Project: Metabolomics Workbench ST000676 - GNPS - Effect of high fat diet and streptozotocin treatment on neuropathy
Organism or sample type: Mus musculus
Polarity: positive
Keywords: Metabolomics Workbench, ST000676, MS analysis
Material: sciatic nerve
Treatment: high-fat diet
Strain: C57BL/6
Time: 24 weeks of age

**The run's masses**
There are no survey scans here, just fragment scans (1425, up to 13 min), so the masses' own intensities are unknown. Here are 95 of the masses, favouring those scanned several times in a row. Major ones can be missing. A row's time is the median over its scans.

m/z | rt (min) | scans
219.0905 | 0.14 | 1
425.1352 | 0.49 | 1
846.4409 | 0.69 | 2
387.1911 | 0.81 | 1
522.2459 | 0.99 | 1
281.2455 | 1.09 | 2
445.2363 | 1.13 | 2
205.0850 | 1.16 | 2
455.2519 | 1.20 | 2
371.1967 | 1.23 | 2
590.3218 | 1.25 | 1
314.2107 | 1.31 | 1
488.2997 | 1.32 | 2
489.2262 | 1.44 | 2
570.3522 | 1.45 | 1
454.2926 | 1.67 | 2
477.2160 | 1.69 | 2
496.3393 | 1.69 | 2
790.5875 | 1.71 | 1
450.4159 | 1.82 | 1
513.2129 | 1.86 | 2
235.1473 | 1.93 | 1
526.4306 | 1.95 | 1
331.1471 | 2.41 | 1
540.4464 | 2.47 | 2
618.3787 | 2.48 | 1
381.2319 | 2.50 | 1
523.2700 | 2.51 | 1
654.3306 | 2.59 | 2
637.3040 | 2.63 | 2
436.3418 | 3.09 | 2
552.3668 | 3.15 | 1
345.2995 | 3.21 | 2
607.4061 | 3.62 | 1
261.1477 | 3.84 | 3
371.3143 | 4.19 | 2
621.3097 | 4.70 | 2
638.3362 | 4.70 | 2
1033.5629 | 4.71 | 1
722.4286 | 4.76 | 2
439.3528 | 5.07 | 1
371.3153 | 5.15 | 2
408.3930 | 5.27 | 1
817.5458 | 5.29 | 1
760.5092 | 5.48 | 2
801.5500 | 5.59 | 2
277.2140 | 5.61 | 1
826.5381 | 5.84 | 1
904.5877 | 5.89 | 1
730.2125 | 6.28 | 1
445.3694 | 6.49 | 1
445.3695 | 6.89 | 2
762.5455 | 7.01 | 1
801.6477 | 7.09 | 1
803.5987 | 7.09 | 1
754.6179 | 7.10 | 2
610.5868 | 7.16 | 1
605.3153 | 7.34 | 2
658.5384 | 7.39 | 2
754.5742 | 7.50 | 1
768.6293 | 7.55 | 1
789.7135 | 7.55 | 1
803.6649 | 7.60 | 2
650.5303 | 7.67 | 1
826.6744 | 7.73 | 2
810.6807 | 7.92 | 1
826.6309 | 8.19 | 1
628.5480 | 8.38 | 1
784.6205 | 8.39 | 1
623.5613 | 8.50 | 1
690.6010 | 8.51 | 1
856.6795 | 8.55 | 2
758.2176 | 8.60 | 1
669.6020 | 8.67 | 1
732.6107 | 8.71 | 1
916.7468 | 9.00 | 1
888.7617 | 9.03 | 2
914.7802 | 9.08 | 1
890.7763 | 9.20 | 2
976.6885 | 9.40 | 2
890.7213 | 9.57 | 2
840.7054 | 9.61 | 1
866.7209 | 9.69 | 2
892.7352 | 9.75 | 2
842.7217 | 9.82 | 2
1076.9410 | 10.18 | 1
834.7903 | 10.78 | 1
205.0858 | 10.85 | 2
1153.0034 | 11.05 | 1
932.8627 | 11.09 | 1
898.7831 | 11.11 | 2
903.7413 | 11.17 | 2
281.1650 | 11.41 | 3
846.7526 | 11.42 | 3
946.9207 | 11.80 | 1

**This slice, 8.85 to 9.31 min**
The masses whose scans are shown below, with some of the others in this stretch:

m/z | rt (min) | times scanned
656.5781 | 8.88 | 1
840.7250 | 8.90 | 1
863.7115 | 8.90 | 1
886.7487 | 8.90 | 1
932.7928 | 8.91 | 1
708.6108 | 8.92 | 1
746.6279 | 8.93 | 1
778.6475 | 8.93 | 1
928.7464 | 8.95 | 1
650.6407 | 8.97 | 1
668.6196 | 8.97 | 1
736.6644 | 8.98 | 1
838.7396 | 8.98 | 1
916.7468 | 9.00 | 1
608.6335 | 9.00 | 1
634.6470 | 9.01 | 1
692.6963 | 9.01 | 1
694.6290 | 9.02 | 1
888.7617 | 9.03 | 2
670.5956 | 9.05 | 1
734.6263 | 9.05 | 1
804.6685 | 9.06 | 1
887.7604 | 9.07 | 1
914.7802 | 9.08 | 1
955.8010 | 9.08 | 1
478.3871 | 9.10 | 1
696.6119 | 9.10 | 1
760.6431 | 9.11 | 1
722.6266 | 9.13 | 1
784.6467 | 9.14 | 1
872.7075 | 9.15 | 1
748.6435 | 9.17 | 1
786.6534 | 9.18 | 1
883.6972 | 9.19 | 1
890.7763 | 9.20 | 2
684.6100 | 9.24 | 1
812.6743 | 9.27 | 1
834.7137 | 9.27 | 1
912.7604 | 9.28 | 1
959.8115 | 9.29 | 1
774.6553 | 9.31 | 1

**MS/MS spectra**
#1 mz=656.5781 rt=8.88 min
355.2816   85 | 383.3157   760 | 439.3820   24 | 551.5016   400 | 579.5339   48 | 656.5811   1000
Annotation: Ion C39H78NO6+, likely [M+NH4]+ of C39H74O6; structure open. Likely class: Glycerolipids.
Peak assignments: 656.5811 precursor | 579.5339 C37H71O4+ (C2H7NO2 lost) | 551.5016 C35H67O4+ | 383.3157 C23H43O4+ | 355.2816 C21H39O4+

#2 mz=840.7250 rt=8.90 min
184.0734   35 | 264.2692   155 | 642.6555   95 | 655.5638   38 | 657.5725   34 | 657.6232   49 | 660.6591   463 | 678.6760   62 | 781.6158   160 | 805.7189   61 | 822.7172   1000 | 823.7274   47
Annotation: Ion C50H98NO8+, likely [M+H]+ of C50H97NO8; structure open. Likely class: Sphingolipids.
Peak assignments: 822.7172 C50H96NO7+ (H2O lost) | 678.6760 C44H88NO3+ | 660.6591 C44H86NO2+ | 642.6555 C44H84NO+ | 264.2692 C18H34N+

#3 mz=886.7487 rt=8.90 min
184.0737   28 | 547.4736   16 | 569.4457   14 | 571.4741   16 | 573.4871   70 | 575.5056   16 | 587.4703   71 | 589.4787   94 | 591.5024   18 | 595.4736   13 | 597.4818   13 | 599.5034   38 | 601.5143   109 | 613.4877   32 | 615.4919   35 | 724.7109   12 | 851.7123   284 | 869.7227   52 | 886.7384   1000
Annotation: Ion formula probably C55H100NO7+. Likely class: Glycerolipids.
Peak assignments: 886.7384 precursor | 869.7227 C55H97O7+ (NH3 lost) | 851.7123 C55H95O6+ (H2O + NH3 lost) | 724.7109 C46H94NO4+ | 601.5143 C39H69O4+ | 599.5034 C39H67O4+ | 597.4818 C39H65O4+ | 589.4787 C37H65O5+ | 575.5056 C37H67O4+ | 573.4871 C37H65O4+ | 571.4741 C37H63O4+ | 547.4736 C35H63O4+

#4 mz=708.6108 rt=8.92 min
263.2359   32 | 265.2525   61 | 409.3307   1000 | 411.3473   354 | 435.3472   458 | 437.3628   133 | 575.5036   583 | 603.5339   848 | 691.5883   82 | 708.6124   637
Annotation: Level 3: TG 40:2 | C43H78O6 | [M+NH4]+. Sum composition; the individual chains are not resolved.
Peak assignments: 708.6124 precursor | 691.5883 C43H79O6+ (NH3 lost) | 603.5339 C39H71O4+ | 575.5036 C37H67O4+ | 437.3628 C27H49O4+ | 435.3472 C27H47O4+ | 411.3473 C25H47O4+ | 409.3307 C25H45O4+ | 265.2525 C18H33O+

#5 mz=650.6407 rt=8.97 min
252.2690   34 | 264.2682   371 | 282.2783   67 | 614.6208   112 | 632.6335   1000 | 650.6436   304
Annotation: [M+H]+ of Cer 18:1;O2/24:0, C42H83NO3 (rule-based lipid annotation). Double-bond positions are not determined.
Peak assignments: 650.6436 precursor | 632.6335 C42H82NO2+ (H2O lost) | 614.6208 C42H80NO+ (2 H2O lost) | 282.2783 C18H36NO+ | 264.2682 C18H34N+

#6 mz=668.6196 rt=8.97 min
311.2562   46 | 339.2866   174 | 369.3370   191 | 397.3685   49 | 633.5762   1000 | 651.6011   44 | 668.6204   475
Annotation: Ion C41H82NO5+, likely [M+NH4]+ of C41H78O5; structure open. Likely class: Glycerolipids.
Peak assignments: 668.6204 precursor | 633.5762 C41H77O4+ (H2O + NH3 lost) | 397.3685 C25H49O3+ | 369.3370 C23H45O3+ | 339.2866 C21H39O3+ | 311.2562 C19H35O3+

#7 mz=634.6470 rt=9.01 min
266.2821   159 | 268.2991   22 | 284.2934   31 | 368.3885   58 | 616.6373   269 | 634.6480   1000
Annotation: The ion is C42H84NO2+.
Peak assignments: 634.6480 precursor | 616.6373 C42H82NO+ (H2O lost) | 368.3885 C24H50NO+ | 284.2934 C18H38NO+ | 268.2991 C18H38N+ | 266.2821 C18H36N+

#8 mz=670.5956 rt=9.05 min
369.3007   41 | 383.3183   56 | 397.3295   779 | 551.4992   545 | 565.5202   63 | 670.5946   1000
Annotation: Ion C40H80NO6+, likely [M+NH4]+ of C40H76O6; structure open. Likely class: Glycerolipids.
Peak assignments: 670.5946 precursor | 551.4992 C35H67O4+ | 397.3295 C24H45O4+ | 369.3007 C22H41O4+

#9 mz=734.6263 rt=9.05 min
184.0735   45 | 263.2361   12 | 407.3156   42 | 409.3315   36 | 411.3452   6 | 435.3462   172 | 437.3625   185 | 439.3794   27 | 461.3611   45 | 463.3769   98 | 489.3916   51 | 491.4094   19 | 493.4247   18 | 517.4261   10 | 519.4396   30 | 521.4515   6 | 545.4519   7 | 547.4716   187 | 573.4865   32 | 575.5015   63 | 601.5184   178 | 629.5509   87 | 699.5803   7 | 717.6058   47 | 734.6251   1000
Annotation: Level 3: TG 42:3 | C45H80O6 | [M+NH4]+. Only the total of carbons and double bonds is known.
Peak assignments: 734.6251 precursor | 717.6058 C45H81O6+ (NH3 lost) | 629.5509 C41H73O4+ | 601.5184 C39H69O4+ | 575.5015 C37H67O4+ | 573.4865 C37H65O4+ | 547.4716 C35H63O4+ | 519.4396 C33H59O4+ | 517.4261 C33H57O4+ | 493.4247 C31H57O4+ | 491.4094 C31H55O4+ | 489.3916 C31H53O4+ | 463.3769 C29H51O4+ | 461.3611 C29H49O4+ | 439.3794 C27H51O4+ | 437.3625 C27H49O4+ | 435.3462 C27H47O4+ | 409.3315 C25H45O4+ | 407.3156 C25H43O4+ | 263.2361 C18H31O+

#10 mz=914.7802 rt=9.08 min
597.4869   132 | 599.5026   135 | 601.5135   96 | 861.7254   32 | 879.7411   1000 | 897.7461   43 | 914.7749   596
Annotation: Ion C57H104NO7+, likely [M+NH4]+ of C57H100O7; structure open. Likely class: Glycerolipids.
Peak assignments: 914.7749 precursor | 897.7461 C57H101O7+ (NH3 lost) | 879.7411 C57H99O6+ (H2O + NH3 lost) | 601.5135 C39H69O4+ | 599.5026 C39H67O4+ | 597.4869 C39H65O4+

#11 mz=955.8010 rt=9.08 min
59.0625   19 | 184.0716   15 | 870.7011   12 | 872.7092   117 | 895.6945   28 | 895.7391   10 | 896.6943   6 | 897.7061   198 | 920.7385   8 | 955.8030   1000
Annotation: Ion formula probably C59H107N2O7+. Another ion of the same compound would help confirm this.

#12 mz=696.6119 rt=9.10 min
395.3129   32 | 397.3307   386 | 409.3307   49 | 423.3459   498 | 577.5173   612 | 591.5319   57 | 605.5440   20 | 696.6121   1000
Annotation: Ion C42H82NO6+, likely [M+NH4]+ of C42H78O6; structure open. Likely class: Glycerolipids.
Peak assignments: 696.6121 precursor | 591.5319 C38H71O4+ | 577.5173 C37H69O4+ | 423.3459 C26H47O4+ | 409.3307 C25H45O4+ | 397.3307 C24H45O4+ | 395.3129 C24H43O4+

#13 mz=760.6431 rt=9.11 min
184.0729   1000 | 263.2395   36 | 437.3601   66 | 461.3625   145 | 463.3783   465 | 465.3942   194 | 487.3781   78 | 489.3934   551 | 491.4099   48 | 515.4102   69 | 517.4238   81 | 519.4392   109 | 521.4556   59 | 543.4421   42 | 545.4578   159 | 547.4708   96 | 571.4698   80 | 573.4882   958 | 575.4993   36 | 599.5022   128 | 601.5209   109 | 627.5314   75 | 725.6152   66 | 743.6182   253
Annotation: Level 3: TG 44:4 | C47H82O6 | [M+NH4]+. Sum composition; the individual chains are not resolved.
Peak assignments: 743.6182 C47H83O6+ (NH3 lost) | 627.5314 C41H71O4+ | 601.5209 C39H69O4+ | 599.5022 C39H67O4+ | 573.4882 C37H65O4+ | 571.4698 C37H63O4+ | 547.4708 C35H63O4+ | 545.4578 C35H61O4+ | 543.4421 C35H59O4+ | 521.4556 C33H61O4+ | 519.4392 C33H59O4+ | 517.4238 C33H57O4+ | 515.4102 C33H55O4+ | 491.4099 C31H55O4+ | 489.3934 C31H53O4+ | 487.3781 C31H51O4+ | 465.3942 C29H53O4+ | 463.3783 C29H51O4+ | 461.3625 C29H49O4+ | 437.3601 C27H49O4+

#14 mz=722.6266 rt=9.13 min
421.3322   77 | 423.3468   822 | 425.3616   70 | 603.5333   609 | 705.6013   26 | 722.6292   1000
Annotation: Ion C44H84NO6+, likely [M+NH4]+ of C44H80O6; structure open. Likely class: Glycerolipids.
Peak assignments: 722.6292 precursor | 603.5333 C39H71O4+ | 425.3616 C26H49O4+ | 423.3468 C26H47O4+ | 421.3322 C26H45O4+

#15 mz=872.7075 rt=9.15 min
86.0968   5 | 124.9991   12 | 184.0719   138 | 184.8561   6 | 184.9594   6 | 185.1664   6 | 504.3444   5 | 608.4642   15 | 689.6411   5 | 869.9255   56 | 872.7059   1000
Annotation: Fragments are those of a phosphatidylcholine. Mass fits PC 42:1, C50H98NO8P, as [M+H]+.
Peak assignments: 872.7059 precursor | 608.4642 C32H67NO7P+ | 184.0719 C5H15NO4P+ | 124.9991 C2H6O4P+

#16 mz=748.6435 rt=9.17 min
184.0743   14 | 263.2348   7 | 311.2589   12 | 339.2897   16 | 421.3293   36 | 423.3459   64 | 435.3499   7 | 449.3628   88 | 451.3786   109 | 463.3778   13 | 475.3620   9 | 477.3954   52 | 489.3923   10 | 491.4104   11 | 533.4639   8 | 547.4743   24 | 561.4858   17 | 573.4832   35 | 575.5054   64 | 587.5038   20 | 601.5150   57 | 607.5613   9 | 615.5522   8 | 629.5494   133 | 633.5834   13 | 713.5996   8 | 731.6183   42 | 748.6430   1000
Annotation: triacylglycerol; TG 43:3; C46H82O6; [M+NH4]+.
Peak assignments: 748.6430 precursor | 731.6183 C46H83O6+ (NH3 lost) | 629.5494 C41H73O4+ | 607.5613 C39H75O4+ | 601.5150 C39H69O4+ | 587.5038 C38H67O4+ | 575.5054 C37H67O4+ | 573.4832 C37H65O4+ | 561.4858 C36H65O4+ | 547.4743 C35H63O4+ | 491.4104 C31H55O4+ | 489.3923 C31H53O4+ | 477.3954 C30H53O4+ | 463.3778 C29H51O4+ | 451.3786 C28H51O4+ | 449.3628 C28H49O4+ | 423.3459 C26H47O4+ | 421.3293 C26H45O4+ | 339.2897 C21H39O3+ | 311.2589 C19H35O3+ | 263.2348 C18H31O+

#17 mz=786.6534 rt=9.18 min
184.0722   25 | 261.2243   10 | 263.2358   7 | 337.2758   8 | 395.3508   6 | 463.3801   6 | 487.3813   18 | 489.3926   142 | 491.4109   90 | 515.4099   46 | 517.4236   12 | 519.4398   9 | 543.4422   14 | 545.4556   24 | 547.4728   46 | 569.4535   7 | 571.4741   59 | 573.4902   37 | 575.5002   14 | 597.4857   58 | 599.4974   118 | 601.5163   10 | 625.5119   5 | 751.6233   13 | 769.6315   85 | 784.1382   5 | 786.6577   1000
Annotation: Ion formula probably C49H88NO6+.
Peak assignments: 786.6577 precursor | 769.6315 C49H85O6+ (NH3 lost) | 751.6233 C49H83O5+ (H2O + NH3 lost) | 601.5163 C39H69O4+ | 599.4974 C39H67O4+ | 597.4857 C39H65O4+ | 575.5002 C37H67O4+ | 573.4902 C37H65O4+ | 571.4741 C37H63O4+ | 569.4535 C37H61O4+ | 547.4728 C35H63O4+ | 545.4556 C35H61O4+ | 543.4422 C35H59O4+ | 519.4398 C33H59O4+ | 517.4236 C33H57O4+ | 515.4099 C33H55O4+ | 491.4109 C31H55O4+ | 489.3926 C31H53O4+ | 463.3801 C29H51O4+ | 395.3508 C25H47O3+ | 263.2358 C18H31O+

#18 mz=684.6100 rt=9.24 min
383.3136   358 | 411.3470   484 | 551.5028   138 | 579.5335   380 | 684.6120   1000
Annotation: Lipid: TG 38:0 (C41H78O6, [M+NH4]+). Sum composition; the individual chains are not resolved.
Peak assignments: 684.6120 precursor | 579.5335 C37H71O4+ | 551.5028 C35H67O4+ | 411.3470 C25H47O4+ | 383.3136 C23H43O4+

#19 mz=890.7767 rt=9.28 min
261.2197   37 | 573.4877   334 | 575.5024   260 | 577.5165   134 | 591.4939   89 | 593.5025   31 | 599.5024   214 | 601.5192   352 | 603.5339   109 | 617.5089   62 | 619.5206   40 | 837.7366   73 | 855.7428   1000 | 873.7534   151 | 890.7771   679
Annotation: Ion formula probably C55H104NO7+.
Peak assignments: 890.7771 precursor | 873.7534 C55H101O7+ (NH3 lost) | 855.7428 C55H99O6+ (H2O + NH3 lost) | 617.5089 C39H69O5+ | 603.5339 C39H71O4+ | 601.5192 C39H69O4+ | 591.4939 C37H67O5+ | 577.5165 C37H69O4+ | 575.5024 C37H67O4+ | 573.4877 C37H65O4+

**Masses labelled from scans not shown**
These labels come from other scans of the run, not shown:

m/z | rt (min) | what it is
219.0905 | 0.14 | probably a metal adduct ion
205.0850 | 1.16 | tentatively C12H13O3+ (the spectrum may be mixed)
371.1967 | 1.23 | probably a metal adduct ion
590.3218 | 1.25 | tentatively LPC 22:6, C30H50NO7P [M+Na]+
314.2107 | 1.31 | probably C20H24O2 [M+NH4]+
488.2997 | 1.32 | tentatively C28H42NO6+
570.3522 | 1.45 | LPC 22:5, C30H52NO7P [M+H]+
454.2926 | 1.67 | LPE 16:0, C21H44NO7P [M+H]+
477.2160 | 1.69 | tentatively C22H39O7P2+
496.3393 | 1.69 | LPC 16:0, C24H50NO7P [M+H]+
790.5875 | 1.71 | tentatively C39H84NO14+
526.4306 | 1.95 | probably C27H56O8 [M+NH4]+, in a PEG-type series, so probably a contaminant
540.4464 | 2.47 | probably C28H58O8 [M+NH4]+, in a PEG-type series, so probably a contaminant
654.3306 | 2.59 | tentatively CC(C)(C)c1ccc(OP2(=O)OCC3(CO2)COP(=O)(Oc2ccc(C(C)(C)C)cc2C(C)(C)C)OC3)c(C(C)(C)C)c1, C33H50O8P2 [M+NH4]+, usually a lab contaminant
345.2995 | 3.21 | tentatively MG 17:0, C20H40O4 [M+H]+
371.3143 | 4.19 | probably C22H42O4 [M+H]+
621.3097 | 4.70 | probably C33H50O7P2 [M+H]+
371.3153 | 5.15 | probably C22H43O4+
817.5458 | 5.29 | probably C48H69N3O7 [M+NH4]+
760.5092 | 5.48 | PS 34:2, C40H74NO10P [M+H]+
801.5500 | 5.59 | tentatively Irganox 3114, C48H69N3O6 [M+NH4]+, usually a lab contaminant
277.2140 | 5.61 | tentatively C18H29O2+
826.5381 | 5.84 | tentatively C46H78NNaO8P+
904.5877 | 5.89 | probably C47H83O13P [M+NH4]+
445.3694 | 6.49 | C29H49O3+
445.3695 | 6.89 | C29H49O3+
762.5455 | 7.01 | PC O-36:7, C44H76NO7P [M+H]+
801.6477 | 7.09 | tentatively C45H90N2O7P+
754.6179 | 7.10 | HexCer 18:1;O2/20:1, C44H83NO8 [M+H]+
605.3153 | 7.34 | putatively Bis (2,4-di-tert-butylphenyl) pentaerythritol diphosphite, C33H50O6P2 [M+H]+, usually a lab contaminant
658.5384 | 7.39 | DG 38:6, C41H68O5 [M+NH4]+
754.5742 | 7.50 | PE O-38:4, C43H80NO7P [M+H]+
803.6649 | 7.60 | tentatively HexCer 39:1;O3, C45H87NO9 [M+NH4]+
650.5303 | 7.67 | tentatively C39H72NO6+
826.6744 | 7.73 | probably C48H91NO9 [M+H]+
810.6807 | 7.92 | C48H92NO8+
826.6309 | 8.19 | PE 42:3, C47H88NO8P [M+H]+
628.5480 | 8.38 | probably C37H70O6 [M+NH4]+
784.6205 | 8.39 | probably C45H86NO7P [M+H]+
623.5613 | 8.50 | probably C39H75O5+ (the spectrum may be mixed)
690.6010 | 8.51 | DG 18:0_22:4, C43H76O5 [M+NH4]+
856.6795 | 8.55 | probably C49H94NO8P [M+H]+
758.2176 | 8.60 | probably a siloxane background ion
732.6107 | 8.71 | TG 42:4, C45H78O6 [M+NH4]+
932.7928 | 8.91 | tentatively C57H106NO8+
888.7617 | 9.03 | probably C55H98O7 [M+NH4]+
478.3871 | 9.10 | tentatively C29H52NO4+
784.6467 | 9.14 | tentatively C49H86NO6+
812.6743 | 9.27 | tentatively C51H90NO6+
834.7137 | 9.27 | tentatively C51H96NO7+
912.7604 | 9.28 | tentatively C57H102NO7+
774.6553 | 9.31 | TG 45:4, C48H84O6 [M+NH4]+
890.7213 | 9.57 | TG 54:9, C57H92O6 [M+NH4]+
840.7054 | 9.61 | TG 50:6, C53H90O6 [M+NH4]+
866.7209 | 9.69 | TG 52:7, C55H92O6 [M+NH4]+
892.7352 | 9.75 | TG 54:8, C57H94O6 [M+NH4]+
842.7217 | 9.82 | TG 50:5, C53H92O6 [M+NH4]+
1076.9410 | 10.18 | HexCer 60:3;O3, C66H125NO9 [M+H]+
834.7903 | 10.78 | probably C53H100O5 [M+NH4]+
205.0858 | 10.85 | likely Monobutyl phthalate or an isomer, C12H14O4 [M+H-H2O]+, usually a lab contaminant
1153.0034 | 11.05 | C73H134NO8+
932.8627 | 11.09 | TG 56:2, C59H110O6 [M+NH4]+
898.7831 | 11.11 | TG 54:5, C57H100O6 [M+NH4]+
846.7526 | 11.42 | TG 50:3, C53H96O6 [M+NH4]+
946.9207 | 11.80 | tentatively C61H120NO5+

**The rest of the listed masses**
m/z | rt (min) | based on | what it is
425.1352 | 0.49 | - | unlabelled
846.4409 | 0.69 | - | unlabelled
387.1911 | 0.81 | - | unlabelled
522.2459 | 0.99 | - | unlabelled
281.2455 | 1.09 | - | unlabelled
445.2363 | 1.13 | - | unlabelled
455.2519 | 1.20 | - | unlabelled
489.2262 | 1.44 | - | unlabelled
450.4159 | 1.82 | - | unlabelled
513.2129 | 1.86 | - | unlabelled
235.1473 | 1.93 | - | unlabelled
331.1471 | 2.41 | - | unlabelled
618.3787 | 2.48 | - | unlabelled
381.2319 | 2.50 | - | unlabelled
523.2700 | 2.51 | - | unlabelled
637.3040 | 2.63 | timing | probably [M+H]+ of the molecule that gives 654.3306 (C33H50O8P2), usually a lab contaminant
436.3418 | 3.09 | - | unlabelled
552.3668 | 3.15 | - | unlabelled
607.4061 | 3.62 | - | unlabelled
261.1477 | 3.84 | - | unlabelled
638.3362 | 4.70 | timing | probably [M+NH4]+ of the molecule that gives 621.3097 (C33H50O7P2)
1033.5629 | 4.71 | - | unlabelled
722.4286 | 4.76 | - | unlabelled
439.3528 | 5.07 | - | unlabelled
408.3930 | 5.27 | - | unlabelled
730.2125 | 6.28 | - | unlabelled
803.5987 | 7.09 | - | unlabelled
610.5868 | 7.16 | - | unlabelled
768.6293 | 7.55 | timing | probably [M+H-H2O]+ of the molecule that gives 803.6649 (tentatively HexCer 39:1;O3)
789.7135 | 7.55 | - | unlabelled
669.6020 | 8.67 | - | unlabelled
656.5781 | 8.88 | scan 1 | probably C39H74O6 [M+NH4]+
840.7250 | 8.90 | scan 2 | probably C50H97NO8 [M+H]+
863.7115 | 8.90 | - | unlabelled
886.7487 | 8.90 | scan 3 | tentatively C55H100NO7+
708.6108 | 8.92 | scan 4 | TG 40:2, C43H78O6 [M+NH4]+
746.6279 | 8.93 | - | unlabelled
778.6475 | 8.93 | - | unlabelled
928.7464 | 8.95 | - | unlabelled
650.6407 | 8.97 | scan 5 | Cer 18:1;O2/24:0, C42H83NO3 [M+H]+
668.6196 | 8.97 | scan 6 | probably C41H78O5 [M+NH4]+
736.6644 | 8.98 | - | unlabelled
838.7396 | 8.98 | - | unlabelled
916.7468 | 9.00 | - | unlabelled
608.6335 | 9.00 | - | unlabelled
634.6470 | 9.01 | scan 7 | C42H84NO2+
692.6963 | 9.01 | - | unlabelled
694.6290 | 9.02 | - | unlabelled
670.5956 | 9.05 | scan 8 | probably C40H76O6 [M+NH4]+
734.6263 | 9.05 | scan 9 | TG 42:3, C45H80O6 [M+NH4]+
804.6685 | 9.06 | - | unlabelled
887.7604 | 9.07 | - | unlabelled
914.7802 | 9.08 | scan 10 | probably C57H100O7 [M+NH4]+
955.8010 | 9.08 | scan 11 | tentatively C59H107N2O7+
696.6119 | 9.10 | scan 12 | probably C42H78O6 [M+NH4]+
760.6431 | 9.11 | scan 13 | TG 44:4, C47H82O6 [M+NH4]+
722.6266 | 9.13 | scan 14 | probably C44H80O6 [M+NH4]+
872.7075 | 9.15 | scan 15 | PC 42:1, C50H98NO8P [M+H]+
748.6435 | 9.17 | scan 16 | TG 43:3, C46H82O6 [M+NH4]+
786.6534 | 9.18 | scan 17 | tentatively C49H88NO6+
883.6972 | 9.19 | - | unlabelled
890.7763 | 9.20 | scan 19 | tentatively C55H104NO7+
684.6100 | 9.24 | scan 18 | TG 38:0, C41H78O6 [M+NH4]+
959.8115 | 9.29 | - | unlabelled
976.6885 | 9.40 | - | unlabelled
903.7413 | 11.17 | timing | probably [M+Na]+ of the molecule that gives 898.7831 (TG 54:5)
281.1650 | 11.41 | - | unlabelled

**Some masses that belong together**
- At 2.59 min, 2 masses probably come from one molecule, tentatively CC(C)(C)c1ccc(OP2(=O)OCC3(CO2)COP(=O)(Oc2ccc(C(C)(C)C)cc2C(C)(C)C)OC3)c(C(C)(C)C)c1 (C33H50O8P2), usually a lab contaminant: 654.3306 [M+NH4]+ and 637.3040 [M+H]+.
- At 4.70 min, 2 masses probably come from one molecule, C33H50O7P2: 621.3097 [M+H]+ and 638.3362 [M+NH4]+.
- At 7.60 min, 2 masses probably come from one molecule, tentatively HexCer 39:1;O3 (C45H87NO9): 803.6649 [M+NH4]+ and 768.6293 [M+H-H2O]+.
- At 11.11 min, 2 masses probably come from one molecule, TG 54:5 (C57H100O6): 898.7831 [M+NH4]+ and 903.7413 [M+Na]+.